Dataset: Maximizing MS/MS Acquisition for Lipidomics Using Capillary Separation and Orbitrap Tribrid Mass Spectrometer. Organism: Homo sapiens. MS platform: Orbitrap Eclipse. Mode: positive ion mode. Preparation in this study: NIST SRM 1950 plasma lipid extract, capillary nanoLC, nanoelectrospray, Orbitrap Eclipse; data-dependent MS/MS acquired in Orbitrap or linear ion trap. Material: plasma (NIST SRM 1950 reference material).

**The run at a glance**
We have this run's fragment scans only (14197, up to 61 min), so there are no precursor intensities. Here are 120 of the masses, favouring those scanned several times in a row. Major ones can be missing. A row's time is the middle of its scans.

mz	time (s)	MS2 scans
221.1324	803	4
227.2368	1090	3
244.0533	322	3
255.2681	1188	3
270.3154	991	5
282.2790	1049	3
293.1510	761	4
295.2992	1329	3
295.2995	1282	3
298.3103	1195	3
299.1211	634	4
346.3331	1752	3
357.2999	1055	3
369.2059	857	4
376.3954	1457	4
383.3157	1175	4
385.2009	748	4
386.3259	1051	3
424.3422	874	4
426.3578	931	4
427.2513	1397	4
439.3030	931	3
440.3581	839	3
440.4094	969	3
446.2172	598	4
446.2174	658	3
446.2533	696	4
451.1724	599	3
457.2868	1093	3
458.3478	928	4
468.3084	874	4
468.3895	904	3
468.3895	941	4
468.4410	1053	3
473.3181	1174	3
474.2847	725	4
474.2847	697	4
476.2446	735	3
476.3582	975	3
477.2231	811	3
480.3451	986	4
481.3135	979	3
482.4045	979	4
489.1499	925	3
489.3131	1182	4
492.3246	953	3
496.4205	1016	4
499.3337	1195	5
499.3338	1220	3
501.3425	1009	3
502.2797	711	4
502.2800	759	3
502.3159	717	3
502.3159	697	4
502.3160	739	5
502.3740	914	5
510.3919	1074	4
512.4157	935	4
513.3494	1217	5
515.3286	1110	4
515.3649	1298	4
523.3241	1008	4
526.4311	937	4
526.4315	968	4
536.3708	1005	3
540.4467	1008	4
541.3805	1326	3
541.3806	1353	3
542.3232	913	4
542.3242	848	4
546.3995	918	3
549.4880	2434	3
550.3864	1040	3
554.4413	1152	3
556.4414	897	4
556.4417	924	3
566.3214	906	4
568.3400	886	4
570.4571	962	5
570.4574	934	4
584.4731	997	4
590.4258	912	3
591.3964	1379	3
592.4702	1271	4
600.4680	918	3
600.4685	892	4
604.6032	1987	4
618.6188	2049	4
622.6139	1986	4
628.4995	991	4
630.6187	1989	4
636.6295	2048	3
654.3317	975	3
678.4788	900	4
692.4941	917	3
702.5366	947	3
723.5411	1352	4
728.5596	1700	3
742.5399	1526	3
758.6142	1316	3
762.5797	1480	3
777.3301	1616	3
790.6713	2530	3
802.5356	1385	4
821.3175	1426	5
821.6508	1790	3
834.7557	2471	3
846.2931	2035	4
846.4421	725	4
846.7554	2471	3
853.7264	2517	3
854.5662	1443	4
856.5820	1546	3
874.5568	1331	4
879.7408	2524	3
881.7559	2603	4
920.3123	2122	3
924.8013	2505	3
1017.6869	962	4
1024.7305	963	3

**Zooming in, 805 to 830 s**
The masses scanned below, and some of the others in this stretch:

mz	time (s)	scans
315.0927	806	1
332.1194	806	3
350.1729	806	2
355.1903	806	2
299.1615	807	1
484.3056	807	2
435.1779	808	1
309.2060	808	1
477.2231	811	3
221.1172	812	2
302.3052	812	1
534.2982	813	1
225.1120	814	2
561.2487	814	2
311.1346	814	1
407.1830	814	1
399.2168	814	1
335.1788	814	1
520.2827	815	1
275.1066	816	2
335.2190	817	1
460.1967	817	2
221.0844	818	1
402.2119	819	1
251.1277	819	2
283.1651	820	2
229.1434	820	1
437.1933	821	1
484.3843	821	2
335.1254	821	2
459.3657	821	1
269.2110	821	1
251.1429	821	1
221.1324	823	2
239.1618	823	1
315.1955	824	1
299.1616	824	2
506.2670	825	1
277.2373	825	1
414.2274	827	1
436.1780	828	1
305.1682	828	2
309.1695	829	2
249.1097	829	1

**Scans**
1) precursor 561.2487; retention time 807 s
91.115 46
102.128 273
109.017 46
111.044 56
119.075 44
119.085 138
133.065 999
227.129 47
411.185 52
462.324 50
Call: Fragments with one fitting formula: 119.085 C9H11+, 111.044 C6H7O2+, 102.128 C6H16N+. Candidate ion formulas, none certain: C30H39N2NaO5P+ 0.33.

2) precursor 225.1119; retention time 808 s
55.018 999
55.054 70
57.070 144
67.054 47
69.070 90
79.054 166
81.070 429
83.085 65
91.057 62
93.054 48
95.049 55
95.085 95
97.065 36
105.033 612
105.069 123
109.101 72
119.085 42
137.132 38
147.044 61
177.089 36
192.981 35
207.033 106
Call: Losses from the precursor: C6H10O4 to 79.054. Likely formula C12H16O4 ([M+H]+, ion C12H17O4+). (p = 0.90).
Candidates for C12H16O4 [M+H]+, with the chance of each:
  0.08 (2-prop-2-enoyloxycyclohexyl) prop-2-enoate, C=CC(=O)OC1CCCCC1OC(=O)C=C
  0.08 (4-prop-2-enoyloxycyclohexyl) prop-2-enoate, C=CC(=O)OC1CCC(OC(=O)C=C)CC1
  0.03 (3-prop-2-enoyloxycyclohexyl) prop-2-enoate, C=CC(=O)OC1CCCC(OC(=O)C=C)C1
  0.81 not listed

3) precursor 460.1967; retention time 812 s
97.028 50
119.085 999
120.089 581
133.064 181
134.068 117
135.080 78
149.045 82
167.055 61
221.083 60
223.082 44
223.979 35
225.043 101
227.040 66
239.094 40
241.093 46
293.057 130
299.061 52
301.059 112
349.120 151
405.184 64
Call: Fragments with one fitting formula: 135.080 C9H11O+, 119.085 C9H11+.

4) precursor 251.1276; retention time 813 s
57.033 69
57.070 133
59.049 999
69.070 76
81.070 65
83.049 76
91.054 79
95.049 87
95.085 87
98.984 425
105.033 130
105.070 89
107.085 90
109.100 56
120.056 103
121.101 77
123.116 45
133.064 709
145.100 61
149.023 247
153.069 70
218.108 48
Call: Likely formula C14H18O4 ([M+H]+, ion C14H19O4+). (p = 0.86).
Candidates for C14H18O4 [M+H]+, with the chance of each:
  0.26 Dipropyl phthalate, CCCOC(=O)c1ccccc1C(=O)OCCC
  0.06 CC1COC(c2ccc(C3OCC(C)O3)cc2)O1
  0.03 ethyl 2-(4-acetylphenoxy)-2-methylpropanoate, CCOC(=O)C(C)(C)Oc1ccc(C(C)=O)cc1
  0.03 CC(C)(O)C(=O)c1ccc(C(=O)C(C)(C)O)cc1
  0.62 not listed

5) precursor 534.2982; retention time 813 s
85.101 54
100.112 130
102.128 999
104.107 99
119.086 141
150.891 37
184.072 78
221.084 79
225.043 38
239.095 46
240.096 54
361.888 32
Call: Fragments with one fitting formula: 119.086 C9H11+, 104.107 C5H14NO+, 102.128 C6H16N+, 100.112 C6H14N+, 85.101 C6H13+.

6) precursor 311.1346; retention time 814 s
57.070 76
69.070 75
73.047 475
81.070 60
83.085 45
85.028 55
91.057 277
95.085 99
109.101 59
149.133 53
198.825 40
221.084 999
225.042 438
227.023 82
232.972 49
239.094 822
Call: Reads as siloxane background ion. (p = 0.95)

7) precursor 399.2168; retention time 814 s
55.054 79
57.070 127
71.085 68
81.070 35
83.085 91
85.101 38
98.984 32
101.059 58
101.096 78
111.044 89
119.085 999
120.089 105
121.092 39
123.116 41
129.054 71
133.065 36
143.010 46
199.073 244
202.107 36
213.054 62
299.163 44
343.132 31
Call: Ion formula probably C24H31O5+. (p = 0.53).
Candidates for C24H30O5 [M+H]+, with the chance of each:
  0.28 CC12CCC3c4ccc(OC(=O)CCCCC(=O)O)cc4CCC3C1CCC2=O
  0.72 not listed

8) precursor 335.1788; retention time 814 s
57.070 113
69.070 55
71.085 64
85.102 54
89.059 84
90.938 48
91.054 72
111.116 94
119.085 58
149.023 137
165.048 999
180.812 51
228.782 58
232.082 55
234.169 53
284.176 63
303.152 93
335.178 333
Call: Fragments with one fitting formula: 111.116 C8H15+, 91.054 C7H7+, 89.059 C4H9O2+, 71.085 C5H11+, 57.070 C4H9+. Candidate ion formulas, none certain: C18H27N2O2S+ 0.34.

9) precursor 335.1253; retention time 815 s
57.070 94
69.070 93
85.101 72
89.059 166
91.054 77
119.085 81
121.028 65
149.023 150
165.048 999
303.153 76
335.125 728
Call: Fragments with one fitting formula: 119.085 C9H11+, 91.054 C7H7+, 89.059 C4H9O2+, 69.070 C5H9+, 57.070 C4H9+. Often a marker: 89.059 (polyethylene glycol unit); isomers are possible.

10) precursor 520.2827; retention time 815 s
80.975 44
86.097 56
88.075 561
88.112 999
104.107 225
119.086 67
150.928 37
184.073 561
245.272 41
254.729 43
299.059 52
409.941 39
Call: Fragments with one fitting formula: 119.086 C9H11+, 104.107 C5H14NO+, 88.112 C5H14N+, 88.075 C4H10NO+, 86.097 C5H12N+. Often a marker: 104.107 (choline); isomers are possible. Candidate ion formulas, none certain: C28H43NO6P+ 0.45.

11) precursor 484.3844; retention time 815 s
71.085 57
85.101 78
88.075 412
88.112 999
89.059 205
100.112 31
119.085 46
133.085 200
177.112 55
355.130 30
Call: Ion formula probably C24H54NO8+. (p = 0.89) Class: Organooxygen compounds. This scan alone may not settle the call.

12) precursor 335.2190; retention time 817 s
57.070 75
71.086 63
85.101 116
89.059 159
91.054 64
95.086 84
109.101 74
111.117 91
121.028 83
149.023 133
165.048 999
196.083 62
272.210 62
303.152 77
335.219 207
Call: Ion formula probably C18H32NaO4+. Another ion of the same compound would help confirm this.

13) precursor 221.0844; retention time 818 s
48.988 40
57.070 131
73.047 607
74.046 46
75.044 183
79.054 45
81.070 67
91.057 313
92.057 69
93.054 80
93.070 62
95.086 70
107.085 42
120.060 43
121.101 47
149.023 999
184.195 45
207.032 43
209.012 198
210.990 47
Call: Fragments with one fitting formula: 95.086 C7H11+, 93.054 C3H9O3+, 81.070 C6H9+, 75.044 C3H7O2+, 57.070 C4H9+.

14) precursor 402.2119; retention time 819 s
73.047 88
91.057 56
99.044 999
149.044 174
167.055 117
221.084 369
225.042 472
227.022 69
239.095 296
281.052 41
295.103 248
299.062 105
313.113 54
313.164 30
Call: Reads as siloxane background ion. (p = 0.95)

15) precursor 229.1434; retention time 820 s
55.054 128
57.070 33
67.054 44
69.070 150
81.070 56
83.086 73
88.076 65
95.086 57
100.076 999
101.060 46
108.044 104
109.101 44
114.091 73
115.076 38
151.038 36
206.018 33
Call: Ion formula probably C12H21O4+. Another ion of the same compound would help confirm this. Some main peaks are unassigned, so the spectrum may be mixed.

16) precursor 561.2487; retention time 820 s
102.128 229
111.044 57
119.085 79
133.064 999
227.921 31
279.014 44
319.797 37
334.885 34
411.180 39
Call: Fragments with one fitting formula: 119.085 C9H11+, 111.044 C6H7O2+, 102.128 C6H16N+.

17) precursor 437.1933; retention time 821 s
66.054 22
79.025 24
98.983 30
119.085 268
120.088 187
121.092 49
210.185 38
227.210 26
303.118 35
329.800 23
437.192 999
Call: Tentatively Dimethyldibenzylidene sorbitol, Cc1ccc(C2OC3COC(c4ccc(C)c(C)c4)OC3C(C(O)CO)O2)cc1C or a related isomer (C24H30O6, [M+Na]+). (p = 0.54).
Candidates for C24H30O6 [M+Na]+, with the chance of each:
  0.23 Dimethyldibenzylidene sorbitol, Cc1ccc(C2OC3COC(c4ccc(C)c(C)c4)OC3C(C(O)CO)O2)cc1C
  0.04 CCc1ccc(C2OC3COC(c4ccc(CC)cc4)OC3C(C(O)CO)O2)cc1
  0.73 not listed

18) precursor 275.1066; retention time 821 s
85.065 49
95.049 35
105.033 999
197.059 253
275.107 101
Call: Ion formula C19H15O2+; adduct and structure open. (p = 0.99) Class: Benzene and substituted derivatives.

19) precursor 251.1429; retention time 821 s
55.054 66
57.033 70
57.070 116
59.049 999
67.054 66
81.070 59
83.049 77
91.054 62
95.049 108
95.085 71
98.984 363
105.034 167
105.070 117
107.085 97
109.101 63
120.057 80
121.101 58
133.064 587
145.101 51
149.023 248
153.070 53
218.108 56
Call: Ion formula probably C18H19O+. (p = 0.66)

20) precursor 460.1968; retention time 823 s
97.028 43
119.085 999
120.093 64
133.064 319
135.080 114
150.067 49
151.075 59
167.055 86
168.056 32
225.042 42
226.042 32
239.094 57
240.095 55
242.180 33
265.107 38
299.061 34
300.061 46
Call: Fragments with one fitting formula: 135.080 C9H11O+, 119.085 C9H11+.

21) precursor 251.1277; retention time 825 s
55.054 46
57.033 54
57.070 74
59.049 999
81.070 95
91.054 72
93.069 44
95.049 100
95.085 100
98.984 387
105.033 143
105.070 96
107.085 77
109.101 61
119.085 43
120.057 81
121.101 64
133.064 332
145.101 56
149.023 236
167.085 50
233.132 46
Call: Likely formula C14H18O4 ([M+H]+, ion C14H19O4+). (p = 0.87).
Candidates for C14H18O4 [M+H]+, with the chance of each:
  0.26 Dipropyl phthalate, CCCOC(=O)c1ccccc1C(=O)OCCC
  0.06 CC1COC(c2ccc(C3OCC(C)O3)cc2)O1
  0.03 ethyl 2-(4-acetylphenoxy)-2-methylpropanoate, CCOC(=O)C(C)(C)Oc1ccc(C(C)=O)cc1
  0.03 CC(C)(O)C(=O)c1ccc(C(=O)C(C)(C)O)cc1
  0.62 not listed

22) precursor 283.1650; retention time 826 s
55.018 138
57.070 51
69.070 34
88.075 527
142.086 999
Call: Ion formula probably C14H23N2O4+. (p = 0.74)

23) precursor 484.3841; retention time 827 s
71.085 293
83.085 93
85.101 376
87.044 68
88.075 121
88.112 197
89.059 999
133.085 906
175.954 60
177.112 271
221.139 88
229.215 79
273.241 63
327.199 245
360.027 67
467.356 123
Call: Losses from the precursor: NH3 to 467.356. Tentatively CCCCCCCCCCOCCOCCOCCOCCOCCOCCOCCO or a related isomer (C24H50O8, [M+NH4]+). (p = 0.65) Class: Organooxygen compounds.

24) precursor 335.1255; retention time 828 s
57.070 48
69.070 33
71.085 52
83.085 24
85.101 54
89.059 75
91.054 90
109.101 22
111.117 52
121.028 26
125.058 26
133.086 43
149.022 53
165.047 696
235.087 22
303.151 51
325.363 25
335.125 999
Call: Ion formula C19H20NaO4+; adduct and structure open. Another ion of the same compound would help confirm this.

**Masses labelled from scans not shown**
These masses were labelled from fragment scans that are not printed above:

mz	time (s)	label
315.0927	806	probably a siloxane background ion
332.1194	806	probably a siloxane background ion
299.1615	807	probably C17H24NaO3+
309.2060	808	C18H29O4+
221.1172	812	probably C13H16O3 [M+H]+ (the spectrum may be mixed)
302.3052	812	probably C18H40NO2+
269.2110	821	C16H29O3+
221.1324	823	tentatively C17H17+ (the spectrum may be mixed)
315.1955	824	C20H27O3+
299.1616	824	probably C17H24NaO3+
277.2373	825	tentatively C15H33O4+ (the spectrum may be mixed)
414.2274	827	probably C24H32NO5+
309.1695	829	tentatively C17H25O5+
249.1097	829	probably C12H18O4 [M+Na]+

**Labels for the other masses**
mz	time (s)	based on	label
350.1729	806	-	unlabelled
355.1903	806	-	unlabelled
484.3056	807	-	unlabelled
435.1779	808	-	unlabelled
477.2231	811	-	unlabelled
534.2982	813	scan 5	unlabelled
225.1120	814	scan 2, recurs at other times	probably C12H16O4 [M+H]+ (perhaps background, or a peak's tail)
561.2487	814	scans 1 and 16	unlabelled
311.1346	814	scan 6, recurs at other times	probably a siloxane background ion (perhaps background, or a peak's tail)
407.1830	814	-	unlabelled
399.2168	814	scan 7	tentatively C24H31O5+
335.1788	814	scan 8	unlabelled
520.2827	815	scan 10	unlabelled
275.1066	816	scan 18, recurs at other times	C19H15O2+ (perhaps background, or a peak's tail)
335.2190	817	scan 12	tentatively C18H32NaO4+
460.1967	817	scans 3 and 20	unlabelled
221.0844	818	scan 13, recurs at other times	unlabelled (perhaps background, or a peak's tail)
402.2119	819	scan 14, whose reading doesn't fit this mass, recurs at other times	unlabelled (perhaps background, or a peak's tail)
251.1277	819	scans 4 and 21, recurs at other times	probably C14H18O4 [M+H]+ (perhaps background, or a peak's tail)
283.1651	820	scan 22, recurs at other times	tentatively C14H23N2O4+ (perhaps background, or a peak's tail)
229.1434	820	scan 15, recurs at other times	tentatively C12H21O4+ (the spectrum may be mixed) (perhaps background, or a peak's tail)
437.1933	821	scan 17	tentatively Dimethyldibenzylidene sorbitol or an isomer, C24H30O6 [M+Na]+
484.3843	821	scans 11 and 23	tentatively CCCCCCCCCCOCCOCCOCCOCCOCCOCCOCCO or an isomer, C24H50O8 [M+NH4]+, usually a lab contaminant
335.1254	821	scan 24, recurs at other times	probably C19H20NaO4+ (perhaps background, or a peak's tail)
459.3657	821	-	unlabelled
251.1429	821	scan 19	tentatively C18H19O+
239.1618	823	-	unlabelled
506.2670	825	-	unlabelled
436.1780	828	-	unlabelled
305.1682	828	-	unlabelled